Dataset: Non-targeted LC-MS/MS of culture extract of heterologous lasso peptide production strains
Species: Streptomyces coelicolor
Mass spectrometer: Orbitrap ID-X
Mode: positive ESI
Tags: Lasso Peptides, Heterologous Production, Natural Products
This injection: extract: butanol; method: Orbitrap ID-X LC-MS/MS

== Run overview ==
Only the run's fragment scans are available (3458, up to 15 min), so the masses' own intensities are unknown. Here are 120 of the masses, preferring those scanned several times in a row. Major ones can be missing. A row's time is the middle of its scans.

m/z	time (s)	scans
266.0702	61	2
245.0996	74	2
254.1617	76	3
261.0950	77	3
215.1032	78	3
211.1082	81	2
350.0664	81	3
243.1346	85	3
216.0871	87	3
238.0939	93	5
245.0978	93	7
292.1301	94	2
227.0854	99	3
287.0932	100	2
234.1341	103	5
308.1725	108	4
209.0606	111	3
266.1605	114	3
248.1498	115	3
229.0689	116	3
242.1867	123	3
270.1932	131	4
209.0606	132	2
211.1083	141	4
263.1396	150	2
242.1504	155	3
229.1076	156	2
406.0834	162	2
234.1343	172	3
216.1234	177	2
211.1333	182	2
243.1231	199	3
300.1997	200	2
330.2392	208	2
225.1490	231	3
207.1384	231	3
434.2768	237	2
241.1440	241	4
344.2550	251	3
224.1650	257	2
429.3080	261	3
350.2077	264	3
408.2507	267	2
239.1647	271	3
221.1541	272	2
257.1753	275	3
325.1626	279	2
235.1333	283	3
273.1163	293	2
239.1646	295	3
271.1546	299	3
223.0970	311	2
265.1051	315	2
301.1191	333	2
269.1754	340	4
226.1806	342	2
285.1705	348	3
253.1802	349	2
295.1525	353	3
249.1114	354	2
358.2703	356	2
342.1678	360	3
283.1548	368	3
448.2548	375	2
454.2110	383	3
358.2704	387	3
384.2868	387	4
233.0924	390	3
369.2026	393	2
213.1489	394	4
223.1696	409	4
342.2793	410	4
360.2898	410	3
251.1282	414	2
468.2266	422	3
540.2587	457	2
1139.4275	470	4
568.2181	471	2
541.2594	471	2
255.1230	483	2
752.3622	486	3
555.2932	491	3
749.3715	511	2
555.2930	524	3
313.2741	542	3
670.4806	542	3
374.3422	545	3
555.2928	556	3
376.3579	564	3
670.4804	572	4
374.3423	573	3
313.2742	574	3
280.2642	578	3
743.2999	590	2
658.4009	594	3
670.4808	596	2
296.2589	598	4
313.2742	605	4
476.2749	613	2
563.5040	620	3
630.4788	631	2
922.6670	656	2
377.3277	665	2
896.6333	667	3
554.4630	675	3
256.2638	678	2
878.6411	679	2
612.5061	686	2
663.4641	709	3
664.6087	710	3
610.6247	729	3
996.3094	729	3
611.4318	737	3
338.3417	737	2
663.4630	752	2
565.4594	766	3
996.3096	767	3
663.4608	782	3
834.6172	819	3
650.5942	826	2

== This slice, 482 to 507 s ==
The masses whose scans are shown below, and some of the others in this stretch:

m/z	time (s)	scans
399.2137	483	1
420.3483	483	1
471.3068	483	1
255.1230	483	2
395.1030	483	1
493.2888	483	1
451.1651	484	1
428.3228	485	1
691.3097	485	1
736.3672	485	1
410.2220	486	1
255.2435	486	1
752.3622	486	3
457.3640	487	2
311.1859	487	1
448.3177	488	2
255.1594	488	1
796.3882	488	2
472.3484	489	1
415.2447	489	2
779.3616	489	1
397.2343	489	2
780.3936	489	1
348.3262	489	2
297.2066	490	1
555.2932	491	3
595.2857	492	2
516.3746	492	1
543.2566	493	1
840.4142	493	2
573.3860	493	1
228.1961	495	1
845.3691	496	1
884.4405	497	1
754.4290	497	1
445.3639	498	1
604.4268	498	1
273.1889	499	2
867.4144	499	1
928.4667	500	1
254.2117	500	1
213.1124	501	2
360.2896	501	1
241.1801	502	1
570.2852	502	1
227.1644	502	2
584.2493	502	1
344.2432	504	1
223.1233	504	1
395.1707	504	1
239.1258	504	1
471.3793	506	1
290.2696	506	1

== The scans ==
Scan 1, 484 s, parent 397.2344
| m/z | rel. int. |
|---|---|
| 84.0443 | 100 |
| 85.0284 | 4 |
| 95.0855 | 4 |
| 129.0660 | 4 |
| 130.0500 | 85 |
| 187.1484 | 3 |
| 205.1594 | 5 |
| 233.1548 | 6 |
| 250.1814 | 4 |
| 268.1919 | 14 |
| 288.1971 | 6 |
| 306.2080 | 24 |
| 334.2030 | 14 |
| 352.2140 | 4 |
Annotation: C20H33N2O6+; most likely C20H32N2O6 as [M+H]+. No structure assigned. (p = 0.77).
Annotated peaks: 84.0443: C4H6NO+; 129.0660: C5H9N2O2+; 130.0500: C5H8NO3+; 205.1594: C14H21O+

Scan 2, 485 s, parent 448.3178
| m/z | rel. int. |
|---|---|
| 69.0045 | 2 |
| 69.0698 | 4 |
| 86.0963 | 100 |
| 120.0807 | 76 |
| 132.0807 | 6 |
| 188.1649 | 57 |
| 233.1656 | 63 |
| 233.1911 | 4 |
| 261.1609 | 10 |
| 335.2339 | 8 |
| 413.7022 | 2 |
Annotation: C25H42N3O4+; most likely C25H41N3O4 as [M+H]+. No structure assigned. (p = 0.96).
Annotated peaks: 69.0698: C5H9+; 86.0963: C5H12N+; 120.0807: C8H10N+; 132.0807: C9H10N+; 188.1649: C10H22NO2+; 233.1656: C14H21N2O+; 335.2339: C19H31N2O3+

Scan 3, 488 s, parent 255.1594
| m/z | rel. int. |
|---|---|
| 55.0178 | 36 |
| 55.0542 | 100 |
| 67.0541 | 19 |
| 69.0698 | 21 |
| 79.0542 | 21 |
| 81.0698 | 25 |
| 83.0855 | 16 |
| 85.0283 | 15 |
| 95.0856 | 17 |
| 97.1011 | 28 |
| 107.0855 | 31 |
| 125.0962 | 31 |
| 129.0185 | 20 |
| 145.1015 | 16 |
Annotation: C14H23O4+; most likely C14H22O4 as [M+H]+. No structure assigned. (p = 0.84).
Ranked candidates for C14H22O4 [M+H]+: 7% ethyl 2-hydroxy-4-oxo-6-pentylcyclohexene-1-carboxylate, CCCCCC1CC(=O)CC(O)=C1C(=O)OCC; 4% ethyl 5-hexyl-2-methyl-4-oxofuran-3-carboxylate, CCCCCCC1OC(C)=C(C(=O)OCC)C1=O; 89% other
Annotated peaks: 55.0178: C3H3O+; 55.0542: C4H7+; 67.0541: C5H7+; 69.0698: C5H9+; 79.0542: C6H7+; 81.0698: C6H9+; 83.0855: C6H11+; 85.0283: C4H5O2+; 95.0856: C7H11+; 97.1011: C7H13+; 107.0855: C8H11+; 125.0962: C8H13O+; 129.0185: C5H5O4+; 145.1015: C11H13+

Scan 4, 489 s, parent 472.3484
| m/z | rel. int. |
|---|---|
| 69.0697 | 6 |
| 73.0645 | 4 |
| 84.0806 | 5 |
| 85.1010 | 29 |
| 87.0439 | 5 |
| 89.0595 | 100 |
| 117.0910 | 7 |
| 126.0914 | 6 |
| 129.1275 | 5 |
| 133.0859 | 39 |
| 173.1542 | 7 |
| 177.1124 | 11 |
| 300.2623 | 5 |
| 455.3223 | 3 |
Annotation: [M+NH4]+ of C22H46O9; best candidate, uncertain: CCCCCCOCCOCCOCCOCCOCCOCCOCCOCCO. (p = 0.59). Class: Organooxygen compounds.
Ranked candidates for C22H46O9 [M+NH4]+: 59% CCCCCCOCCOCCOCCOCCOCCOCCOCCOCCO; 8% CCC(C)CCOCCOCCOCCOCCOCCOCCOCCOCCO; 33% other
Annotated peaks: 69.0697: C5H9+; 73.0645: C4H9O+; 85.1010: C6H13+; 87.0439: C4H7O2+; 89.0595: C4H9O2+; 117.0910: C6H13O2+; 129.1275: C8H17O+; 133.0859: C6H13O3+; 173.1542: C10H21O2+; 177.1124: C8H17O4+

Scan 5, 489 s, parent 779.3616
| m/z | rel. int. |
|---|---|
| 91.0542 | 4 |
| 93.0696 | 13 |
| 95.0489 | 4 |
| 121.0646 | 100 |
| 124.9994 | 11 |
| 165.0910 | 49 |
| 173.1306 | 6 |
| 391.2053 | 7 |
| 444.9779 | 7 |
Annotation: Small ions: 121.0646 C8H9O+, 93.0696 C7H9+.

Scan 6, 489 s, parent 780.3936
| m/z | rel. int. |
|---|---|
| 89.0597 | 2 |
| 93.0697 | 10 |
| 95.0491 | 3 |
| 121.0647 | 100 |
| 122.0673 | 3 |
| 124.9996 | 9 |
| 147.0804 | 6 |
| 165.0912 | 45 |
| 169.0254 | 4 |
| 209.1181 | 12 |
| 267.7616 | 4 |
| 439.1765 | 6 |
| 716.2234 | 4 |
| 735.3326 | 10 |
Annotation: Small ions: 165.0912 C10H13O2+, 121.0647 C8H9O+, 93.0697 C7H9+.

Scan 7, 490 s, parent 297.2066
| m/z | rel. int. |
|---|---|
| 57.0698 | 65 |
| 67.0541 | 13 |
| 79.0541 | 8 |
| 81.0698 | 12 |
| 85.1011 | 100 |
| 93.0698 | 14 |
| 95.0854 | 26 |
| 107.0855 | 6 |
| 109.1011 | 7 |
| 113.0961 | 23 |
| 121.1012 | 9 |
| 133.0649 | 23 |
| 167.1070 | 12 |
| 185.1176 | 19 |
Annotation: Ion formula C17H29O4+; adduct and structure open. (p = 0.99).
Annotated peaks: 57.0698: C4H9+; 67.0541: C5H7+; 79.0541: C6H7+; 81.0698: C6H9+; 85.1011: C6H13+; 93.0698: C7H9+; 95.0854: C7H11+; 107.0855: C8H11+; 109.1011: C8H13+; 113.0961: C7H13O+; 121.1012: C9H13+; 133.0649: C9H9O+; 167.1070: C10H15O2+; 185.1176: C10H17O3+

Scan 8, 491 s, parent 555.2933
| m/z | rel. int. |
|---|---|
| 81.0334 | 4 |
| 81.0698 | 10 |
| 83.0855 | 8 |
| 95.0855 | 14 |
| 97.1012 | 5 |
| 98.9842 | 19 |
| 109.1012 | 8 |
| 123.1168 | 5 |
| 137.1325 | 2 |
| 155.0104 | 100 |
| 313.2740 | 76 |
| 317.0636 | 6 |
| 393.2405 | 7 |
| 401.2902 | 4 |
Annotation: Probably LPI 16:0, C25H49O12P, as [M+H-H2O]+. (p = 0.83).
Annotated peaks: 81.0698: C6H9+; 83.0855: C6H11+; 95.0855: C7H11+; 97.1012: C7H13+; 98.9842: H4O4P+; 109.1012: C8H13+; 123.1168: C9H15+; 155.0104: C3H8O5P+; 313.2740: C19H37O3+; 317.0636: C9H18O10P+; 393.2405: C19H38O6P+; 401.2902: C22H41O6+

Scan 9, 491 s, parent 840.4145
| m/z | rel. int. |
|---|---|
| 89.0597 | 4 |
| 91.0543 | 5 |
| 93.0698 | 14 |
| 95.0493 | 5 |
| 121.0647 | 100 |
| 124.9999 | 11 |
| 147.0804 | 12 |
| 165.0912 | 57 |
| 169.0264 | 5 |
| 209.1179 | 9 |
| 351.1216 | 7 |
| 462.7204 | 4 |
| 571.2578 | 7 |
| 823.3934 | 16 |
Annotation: Small ions: 165.0912 C10H13O2+, 121.0647 C8H9O+, 93.0698 C7H9+.

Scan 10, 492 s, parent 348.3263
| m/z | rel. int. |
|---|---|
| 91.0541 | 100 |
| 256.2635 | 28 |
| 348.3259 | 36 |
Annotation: C23H42NO+; most likely C23H42NO as [M]+. No structure assigned. (p = 0.90). Class: Benzene and substituted derivatives.
Ranked candidates for C23H42NO [M]+: 16% CCCCCCCCCCCCC(O)C[N+](C)(C)Cc1ccccc1 (in silico); 84% other
Annotated peaks: 91.0541: C7H7+; 256.2635: C16H34NO+ loss of C7H8; 348.3259: C23H42NO+ (precursor)

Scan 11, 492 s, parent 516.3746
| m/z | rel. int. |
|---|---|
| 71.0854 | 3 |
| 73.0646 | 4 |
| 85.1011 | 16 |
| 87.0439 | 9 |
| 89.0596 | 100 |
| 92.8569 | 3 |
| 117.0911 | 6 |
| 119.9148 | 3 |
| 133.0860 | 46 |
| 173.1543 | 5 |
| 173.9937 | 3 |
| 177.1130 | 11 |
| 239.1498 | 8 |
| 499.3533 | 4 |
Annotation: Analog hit: Polidocanol | CCCCCCCCCCCCOCCOCCOCCOCCOCCOCCOCCOCCOCCO | [M+NH4]+ | delta -84.0939 | -C6H12. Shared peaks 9, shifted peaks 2. So [M+NH4]+ of C24H50O10. The scaffold is a hypothesis.
Annotated peaks: 71.0854: C5H11+; 73.0646: C4H9O+; 85.1011: C6H13+; 87.0439: C4H7O2+; 89.0596: C4H9O2+; 117.0911: C6H13O2+; 133.0860: C6H13O3+; 173.1543: C10H21O2+; 177.1130: C8H17O4+; 239.1498: C10H23O6+

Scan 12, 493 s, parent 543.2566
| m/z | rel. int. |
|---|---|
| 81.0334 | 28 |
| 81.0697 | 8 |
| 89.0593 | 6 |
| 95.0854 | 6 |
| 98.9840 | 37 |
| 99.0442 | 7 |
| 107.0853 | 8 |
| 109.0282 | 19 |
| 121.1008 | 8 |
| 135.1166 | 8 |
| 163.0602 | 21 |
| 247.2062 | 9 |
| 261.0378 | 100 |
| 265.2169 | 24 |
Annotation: Tentative formulas, best first: C28H40NaO9+, score 0.51. Top candidate: [M+Na]+ of C28H40O9. Under C28H40NaO9+: peaks explained: 265.2169 C17H29O2+, 261.0378 C11H10NaO6+, 247.2062 C17H27O+, 163.0602 C6H11O5+, 135.1166 C10H15+, 121.1008 C9H13+, 109.0282 C6H5O2+, 107.0853 C8H11+, 99.0442 C5H7O2+, 95.0854 C7H11+, 89.0593 C4H9O2+, 81.0697 C6H9+, 81.0334 C5H5O+.

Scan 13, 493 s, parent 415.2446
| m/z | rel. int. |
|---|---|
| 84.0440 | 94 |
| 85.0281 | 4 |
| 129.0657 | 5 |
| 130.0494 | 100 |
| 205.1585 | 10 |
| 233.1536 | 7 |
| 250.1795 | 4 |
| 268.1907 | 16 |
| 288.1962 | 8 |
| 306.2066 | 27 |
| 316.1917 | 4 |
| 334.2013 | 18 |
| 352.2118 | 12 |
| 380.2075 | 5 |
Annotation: C20H35N2O7+; most likely C20H34N2O7 as [M+H]+. No structure assigned. (p = 0.95). Class: Carboxylic acids and derivatives.
Annotated peaks: 84.0440: C4H6NO+; 129.0657: C5H9N2O2+; 130.0494: C5H8NO3+; 205.1585: C14H21O+; 233.1536: C15H21O2+; 250.1795: C15H24NO2+; 268.1907: C15H26NO3+; 288.1962: C18H26NO2+; 306.2066: C18H28NO3+; 334.2013: C19H28NO4+; 352.2118: C19H30NO5+ loss of CH5NO2; 380.2075: C20H30NO6+ loss of H2O + NH3

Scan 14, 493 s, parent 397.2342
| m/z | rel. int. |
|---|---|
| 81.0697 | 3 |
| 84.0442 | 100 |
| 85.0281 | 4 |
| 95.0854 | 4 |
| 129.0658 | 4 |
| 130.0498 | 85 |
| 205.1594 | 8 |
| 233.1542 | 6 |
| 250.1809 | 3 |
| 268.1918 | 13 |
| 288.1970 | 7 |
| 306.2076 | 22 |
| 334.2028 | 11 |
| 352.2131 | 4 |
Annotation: Comes out with scan 13, and the two masses fit one molecule, C20H34N2O7, as [M+H]+ there and [M+H-H2O]+ here. That would make the ion C20H33N2O6+.
Annotated peaks: 84.0442: C4H6NO+; 85.0281: C4H5O2+; 95.0854: C7H11+; 129.0658: C5H9N2O2+; 130.0498: C5H8NO3+; 205.1594: C14H21O+; 233.1542: C15H21O2+; 268.1918: C15H26NO3+; 352.2131: C19H30NO5+ loss of CH3NO

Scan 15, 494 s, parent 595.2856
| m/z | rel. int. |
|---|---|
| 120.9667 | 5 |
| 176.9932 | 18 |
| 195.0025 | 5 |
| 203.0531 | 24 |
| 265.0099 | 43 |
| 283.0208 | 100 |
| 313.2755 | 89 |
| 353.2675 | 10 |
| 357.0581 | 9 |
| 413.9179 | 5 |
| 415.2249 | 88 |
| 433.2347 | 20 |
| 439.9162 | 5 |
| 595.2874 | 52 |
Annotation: Probably LPI 16:0, C25H49O12P, as [M+Na]+. (p = 0.84).
Annotated peaks: 176.9932: C3H7NaO5P+; 195.0025: C3H9NaO6P+; 203.0531: C6H12NaO6+; 357.0581: C11H18O11P+; 433.2347: C21H38O7P+; 595.2874: C25H49NaO12P+ (precursor)

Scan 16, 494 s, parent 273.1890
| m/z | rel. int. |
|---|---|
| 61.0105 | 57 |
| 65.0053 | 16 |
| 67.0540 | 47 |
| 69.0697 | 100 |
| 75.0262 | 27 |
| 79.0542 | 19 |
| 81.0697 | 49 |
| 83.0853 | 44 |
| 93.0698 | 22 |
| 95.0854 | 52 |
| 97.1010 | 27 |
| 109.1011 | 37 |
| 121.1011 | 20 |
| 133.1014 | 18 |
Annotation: Tentative formulas, best first: C15H29O2S+, score 0.86. Under C15H29O2S+: peaks explained: 133.1014 C10H13+, 121.1011 C9H13+, 109.1011 C8H13+, 97.1010 C7H13+, 95.0854 C7H11+, 93.0698 C7H9+, 83.0853 C6H11+, 81.0697 C6H9+, 79.0542 C6H7+, 75.0262 C3H7S+, 69.0697 C5H9+, 67.0540 C5H7+, 65.0053 CH5OS+, 61.0105 C2H5S+.

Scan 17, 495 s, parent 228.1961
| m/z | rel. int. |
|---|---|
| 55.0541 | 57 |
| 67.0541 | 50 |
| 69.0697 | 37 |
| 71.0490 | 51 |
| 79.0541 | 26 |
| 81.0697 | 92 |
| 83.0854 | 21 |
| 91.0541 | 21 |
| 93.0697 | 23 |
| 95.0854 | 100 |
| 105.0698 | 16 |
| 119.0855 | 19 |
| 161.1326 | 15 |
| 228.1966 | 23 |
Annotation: Ion formula C13H26NO2+; adduct and structure open. (p = 1.00).
Annotated peaks: 55.0541: C4H7+; 67.0541: C5H7+; 69.0697: C5H9+; 71.0490: C4H7O+; 79.0541: C6H7+; 81.0697: C6H9+; 83.0854: C6H11+; 91.0541: C7H7+; 93.0697: C7H9+; 95.0854: C7H11+; 105.0698: C8H9+; 119.0855: C9H11+; 161.1326: C12H17+; 228.1966: C13H26NO2+ (precursor)

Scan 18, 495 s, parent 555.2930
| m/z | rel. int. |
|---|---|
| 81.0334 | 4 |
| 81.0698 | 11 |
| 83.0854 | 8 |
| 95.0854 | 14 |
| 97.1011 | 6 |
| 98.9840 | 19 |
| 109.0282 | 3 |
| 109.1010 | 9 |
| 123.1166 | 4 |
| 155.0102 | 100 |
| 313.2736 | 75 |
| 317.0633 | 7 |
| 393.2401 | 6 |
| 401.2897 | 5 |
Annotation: Probably LPI 16:0, C25H49O12P, as [M+H-H2O]+. (p = 0.83).
Annotated peaks: 81.0334: C5H5O+; 81.0698: C6H9+; 83.0854: C6H11+; 95.0854: C7H11+; 97.1011: C7H13+; 98.9840: H4O4P+; 109.1010: C8H13+; 123.1166: C9H15+; 155.0102: C3H8O5P+; 313.2736: C19H37O3+; 317.0633: C9H18O10P+; 393.2401: C19H38O6P+; 401.2897: C22H41O6+

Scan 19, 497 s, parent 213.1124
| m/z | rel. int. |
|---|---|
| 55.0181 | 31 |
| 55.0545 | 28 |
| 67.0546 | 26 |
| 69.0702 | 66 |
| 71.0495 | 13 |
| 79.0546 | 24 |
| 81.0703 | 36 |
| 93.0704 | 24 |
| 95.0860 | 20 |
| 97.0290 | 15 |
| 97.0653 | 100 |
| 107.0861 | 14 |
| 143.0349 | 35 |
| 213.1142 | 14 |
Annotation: Ion formula C11H17O4+; adduct and structure open. (p = 1.00).
Annotated peaks: 55.0181: C3H3O+; 55.0545: C4H7+; 67.0546: C5H7+; 69.0702: C5H9+; 71.0495: C4H7O+; 79.0546: C6H7+; 81.0703: C6H9+; 93.0704: C7H9+; 95.0860: C7H11+; 97.0290: C5H5O2+; 97.0653: C6H9O+; 107.0861: C8H11+; 213.1142: C11H17O4+ (precursor)

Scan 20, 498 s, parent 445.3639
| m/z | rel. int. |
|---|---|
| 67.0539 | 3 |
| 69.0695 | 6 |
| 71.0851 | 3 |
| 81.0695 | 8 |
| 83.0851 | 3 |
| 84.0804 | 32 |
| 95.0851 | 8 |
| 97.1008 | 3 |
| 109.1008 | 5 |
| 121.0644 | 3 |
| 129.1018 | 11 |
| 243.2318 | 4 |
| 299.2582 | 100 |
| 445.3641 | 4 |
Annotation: Ion formula probably C24H49N2O5+. (p = 0.81).
Annotated peaks: 69.0695: C5H9+; 81.0695: C6H9+; 84.0804: C5H10N+; 95.0851: C7H11+; 109.1008: C8H13+; 129.1018: C6H13N2O+; 243.2318: C15H31O2+; 299.2582: C18H35O3+; 445.3641: C24H49N2O5+ (precursor)

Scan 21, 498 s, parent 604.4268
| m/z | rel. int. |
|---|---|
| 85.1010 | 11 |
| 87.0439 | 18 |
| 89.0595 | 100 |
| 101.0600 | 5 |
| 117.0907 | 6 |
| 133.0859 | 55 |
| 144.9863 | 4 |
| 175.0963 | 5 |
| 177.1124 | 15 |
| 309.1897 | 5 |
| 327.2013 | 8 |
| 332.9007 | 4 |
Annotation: C28H62NO12+; most likely C28H58O12 as [M+NH4]+. No structure assigned. (p = 0.91). Class: Organooxygen compounds.
Ranked candidates for C28H58O12 [M+NH4]+: 9% CC(CO)OCC(C)OCC(C)OCC(C)OCC(C)OCC(C)OCCOCCOCCOCCOCCO (in silico); 4% CC(O)COC(C)COC(C)COC(C)COC(C)COC(C)COCCOCCOCCOCCOCCO (in silico); 87% other
Annotated peaks: 85.1010: C6H13+; 87.0439: C4H7O2+; 89.0595: C4H9O2+; 101.0600: C5H9O2+; 117.0907: C6H13O2+; 133.0859: C6H13O3+; 175.0963: C8H15O4+; 177.1124: C8H17O4+; 309.1897: C14H29O7+; 327.2013: C14H31O8+

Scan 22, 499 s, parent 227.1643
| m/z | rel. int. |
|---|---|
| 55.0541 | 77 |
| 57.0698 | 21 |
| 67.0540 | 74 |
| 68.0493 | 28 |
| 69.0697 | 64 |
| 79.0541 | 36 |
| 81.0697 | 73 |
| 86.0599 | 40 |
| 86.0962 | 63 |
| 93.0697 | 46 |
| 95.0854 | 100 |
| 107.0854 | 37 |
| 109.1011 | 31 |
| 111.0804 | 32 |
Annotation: Small ions: 111.0804 C7H11O+, 109.1011 C8H13+, 107.0854 C8H11+, 95.0854 C7H11+, 93.0697 C7H9+, 81.0697 C6H9+, 79.0541 C6H7+, 69.0697 C5H9+, 67.0540 C5H7+, 57.0698 C4H9+, 55.0541 C4H7+.

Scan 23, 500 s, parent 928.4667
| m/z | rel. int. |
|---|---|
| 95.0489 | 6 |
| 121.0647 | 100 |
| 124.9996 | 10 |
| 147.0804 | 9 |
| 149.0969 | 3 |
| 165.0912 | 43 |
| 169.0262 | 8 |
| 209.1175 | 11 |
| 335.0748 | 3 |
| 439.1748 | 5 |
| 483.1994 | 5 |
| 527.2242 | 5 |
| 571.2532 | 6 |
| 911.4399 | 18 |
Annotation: Neutral losses: NH3 to 911.4399. Small ions: 121.0647 C8H9O+, 95.0489 C6H7O+.

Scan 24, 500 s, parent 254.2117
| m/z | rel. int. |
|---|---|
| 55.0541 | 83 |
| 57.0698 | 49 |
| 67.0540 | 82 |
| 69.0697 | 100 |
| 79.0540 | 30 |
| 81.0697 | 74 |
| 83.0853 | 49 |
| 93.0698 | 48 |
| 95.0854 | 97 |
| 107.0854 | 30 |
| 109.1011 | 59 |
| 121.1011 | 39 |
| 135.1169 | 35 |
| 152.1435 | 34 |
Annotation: Ion formula C15H28NO2+; adduct and structure open. (p = 0.99).
Annotated peaks: 55.0541: C4H7+; 57.0698: C4H9+; 67.0540: C5H7+; 69.0697: C5H9+; 79.0540: C6H7+; 81.0697: C6H9+; 83.0853: C6H11+; 93.0698: C7H9+; 95.0854: C7H11+; 107.0854: C8H11+; 109.1011: C8H13+; 121.1011: C9H13+; 135.1169: C10H15+; 152.1435: C10H18N+

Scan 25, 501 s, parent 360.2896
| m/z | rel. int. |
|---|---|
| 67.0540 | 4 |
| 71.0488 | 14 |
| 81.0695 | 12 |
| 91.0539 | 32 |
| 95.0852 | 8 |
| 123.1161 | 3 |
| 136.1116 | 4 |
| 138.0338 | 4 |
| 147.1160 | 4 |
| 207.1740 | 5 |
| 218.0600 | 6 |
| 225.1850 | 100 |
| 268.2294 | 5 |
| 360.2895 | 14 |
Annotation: Ion formula C23H38NO2+; adduct and structure open. (p = 0.95). Class: Benzene and substituted derivatives.
Annotated peaks: 67.0540: C5H7+; 71.0488: C4H7O+; 81.0695: C6H9+; 91.0539: C7H7+; 95.0852: C7H11+; 136.1116: C9H14N+; 207.1740: C14H23O+; 225.1850: C14H25O2+; 360.2895: C23H38NO2+ (precursor)

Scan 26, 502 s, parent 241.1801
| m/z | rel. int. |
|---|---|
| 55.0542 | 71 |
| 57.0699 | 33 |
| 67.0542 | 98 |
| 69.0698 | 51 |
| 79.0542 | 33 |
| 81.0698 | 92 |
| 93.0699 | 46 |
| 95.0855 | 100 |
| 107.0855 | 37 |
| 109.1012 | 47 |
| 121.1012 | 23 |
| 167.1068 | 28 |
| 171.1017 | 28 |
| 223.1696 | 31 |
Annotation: C14H25O3+; most likely C14H24O3 as [M+H]+. No structure assigned. (p = 0.90).
Annotated peaks: 55.0542: C4H7+; 57.0699: C4H9+; 67.0542: C5H7+; 69.0698: C5H9+; 79.0542: C6H7+; 81.0698: C6H9+; 93.0699: C7H9+; 95.0855: C7H11+; 107.0855: C8H11+; 109.1012: C8H13+; 121.1012: C9H13+; 167.1068: C10H15O2+ loss of C4H10O; 171.1017: C9H15O3+ loss of C5H10; 223.1696: C14H23O2+ loss of H2O

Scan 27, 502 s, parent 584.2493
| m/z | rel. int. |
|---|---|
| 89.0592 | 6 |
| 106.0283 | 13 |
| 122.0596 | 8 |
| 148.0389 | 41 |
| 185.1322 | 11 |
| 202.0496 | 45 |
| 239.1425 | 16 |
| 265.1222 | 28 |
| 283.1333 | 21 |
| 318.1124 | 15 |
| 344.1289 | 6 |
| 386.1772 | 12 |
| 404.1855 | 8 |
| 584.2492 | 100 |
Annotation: [M+H]+, C31H37NO10, CC(=O)OCC1(C)C(OC(C)=O)CCC2(C)C1CC(OC(C)=O)C1(C)Oc3cc(-c4cccnc4)oc(=O)c3C(O)C21, Pyripyropene A [level 2]. Class: Lipids and lipid-like molecules > Steroids and steroid derivatives.
Annotated peaks: 106.0283: C6H4NO+; 122.0596: C7H8NO+; 148.0389: C8H6NO2+; 185.1322: C14H17+; 202.0496: C11H8NO3+; 239.1425: C17H19O+; 265.1222: C18H17O2+; 283.1333: C18H19O3+; 318.1124: C20H16NO3+; 344.1289: C22H18NO3+; 404.1855: C25H26NO4+; 584.2492: C31H38NO10+ (precursor)

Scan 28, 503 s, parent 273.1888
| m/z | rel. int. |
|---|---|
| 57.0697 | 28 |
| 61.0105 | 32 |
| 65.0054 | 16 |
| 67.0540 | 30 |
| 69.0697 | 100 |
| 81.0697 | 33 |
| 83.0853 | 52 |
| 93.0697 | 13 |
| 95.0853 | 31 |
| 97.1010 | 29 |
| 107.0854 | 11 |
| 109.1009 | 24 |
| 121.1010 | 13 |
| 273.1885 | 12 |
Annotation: Tentative formulas, best first: C15H29O2S+, score 0.88. Under C15H29O2S+: fragments: 121.1010 C9H13+, 109.1009 C8H13+, 107.0854 C8H11+, 97.1010 C7H13+, 95.0853 C7H11+, 93.0697 C7H9+, 83.0853 C6H11+, 81.0697 C6H9+, 69.0697 C5H9+, 67.0540 C5H7+, 65.0054 CH5OS+, 61.0105 C2H5S+, 57.0697 C4H9+.

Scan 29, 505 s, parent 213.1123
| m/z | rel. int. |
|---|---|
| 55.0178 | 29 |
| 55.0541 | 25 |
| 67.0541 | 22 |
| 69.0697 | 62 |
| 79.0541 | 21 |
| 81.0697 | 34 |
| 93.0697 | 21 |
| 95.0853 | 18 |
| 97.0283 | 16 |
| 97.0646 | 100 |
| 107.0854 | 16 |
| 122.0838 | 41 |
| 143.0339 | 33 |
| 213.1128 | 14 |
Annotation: Ion formula C11H17O4+; adduct and structure open. (p = 1.00).
Annotated peaks: 55.0178: C3H3O+; 55.0541: C4H7+; 67.0541: C5H7+; 69.0697: C5H9+; 79.0541: C6H7+; 81.0697: C6H9+; 93.0697: C7H9+; 95.0853: C7H11+; 97.0283: C5H5O2+; 97.0646: C6H9O+; 107.0854: C8H11+; 143.0339: C6H7O4+ loss of C5H10; 213.1128: C11H17O4+ (precursor)

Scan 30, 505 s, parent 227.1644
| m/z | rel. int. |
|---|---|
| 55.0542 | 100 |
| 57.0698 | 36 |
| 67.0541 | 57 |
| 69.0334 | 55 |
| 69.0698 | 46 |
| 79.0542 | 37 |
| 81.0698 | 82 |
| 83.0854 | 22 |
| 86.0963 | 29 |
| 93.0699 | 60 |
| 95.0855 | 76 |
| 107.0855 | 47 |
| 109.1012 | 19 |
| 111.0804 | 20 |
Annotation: The ion is best explained as C13H23O3+.
Annotated peaks: 55.0542: C4H7+; 57.0698: C4H9+; 67.0541: C5H7+; 69.0334: C4H5O+; 69.0698: C5H9+; 79.0542: C6H7+; 81.0698: C6H9+; 83.0854: C6H11+; 93.0699: C7H9+; 95.0855: C7H11+; 107.0855: C8H11+; 109.1012: C8H13+; 111.0804: C7H11O+

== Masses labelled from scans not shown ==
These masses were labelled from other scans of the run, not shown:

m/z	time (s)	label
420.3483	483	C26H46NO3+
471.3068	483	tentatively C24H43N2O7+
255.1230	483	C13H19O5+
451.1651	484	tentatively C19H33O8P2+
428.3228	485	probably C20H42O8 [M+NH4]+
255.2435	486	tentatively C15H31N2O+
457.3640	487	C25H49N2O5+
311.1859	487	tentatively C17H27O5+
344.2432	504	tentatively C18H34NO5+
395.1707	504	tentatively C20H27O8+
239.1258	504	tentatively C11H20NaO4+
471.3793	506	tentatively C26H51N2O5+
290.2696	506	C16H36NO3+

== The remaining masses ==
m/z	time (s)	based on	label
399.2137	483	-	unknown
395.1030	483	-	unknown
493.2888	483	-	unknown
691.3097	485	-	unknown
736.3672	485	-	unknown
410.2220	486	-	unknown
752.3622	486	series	likely a PEG-type polymer or detergent, one of a series with steps of C2H4O
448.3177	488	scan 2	probably C25H41N3O4 [M+H]+
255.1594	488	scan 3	probably C14H22O4 [M+H]+
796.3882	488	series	likely a PEG-type polymer or detergent, one of a series with steps of C2H4O
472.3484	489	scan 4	tentatively CCCCCCOCCOCCOCCOCCOCCOCCOCCOCCO, C22H46O9 [M+NH4]+, usually a lab contaminant
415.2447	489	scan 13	probably C20H34N2O7 [M+H]+
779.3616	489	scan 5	unknown
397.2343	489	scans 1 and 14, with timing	probably [M+H-H2O]+ of the molecule that gives 415.2447 (C20H34N2O7)
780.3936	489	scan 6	unknown
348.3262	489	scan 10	probably C23H42NO [M]+
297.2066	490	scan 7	C17H29O4+
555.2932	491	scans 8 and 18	likely LPI 16:0, C25H49O12P [M+H-H2O]+
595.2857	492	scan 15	likely LPI 16:0, C25H49O12P [M+Na]+
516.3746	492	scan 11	probably C24H50O10 [M+NH4]+
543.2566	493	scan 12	unknown
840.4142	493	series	likely a PEG-type polymer or detergent, one of a series with steps of C2H4O
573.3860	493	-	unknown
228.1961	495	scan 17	C13H26NO2+
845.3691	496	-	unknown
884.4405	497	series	likely a PEG-type polymer or detergent, one of a series with steps of C2H4O
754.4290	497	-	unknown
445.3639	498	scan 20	tentatively C24H49N2O5+
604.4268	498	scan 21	probably C28H58O12 [M+NH4]+
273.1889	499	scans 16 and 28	unknown
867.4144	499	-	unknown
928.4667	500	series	likely a PEG-type polymer or detergent, one of a series with steps of C2H4O
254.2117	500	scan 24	C15H28NO2+
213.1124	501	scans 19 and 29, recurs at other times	C11H17O4+ (perhaps background, or a peak's tail)
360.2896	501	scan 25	C23H38NO2+
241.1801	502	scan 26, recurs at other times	probably C14H24O3 [M+H]+ (perhaps background, or a peak's tail)
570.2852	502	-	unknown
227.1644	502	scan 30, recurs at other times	C13H23O3+ (perhaps background, or a peak's tail)
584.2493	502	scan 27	putatively Pyripyropene A, C31H37NO10 [M+H]+
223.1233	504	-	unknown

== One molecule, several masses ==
- At 489 s, 2 masses probably come from one molecule, C20H34N2O7: 415.2447 [M+H]+ and 397.2343 [M+H-H2O]+.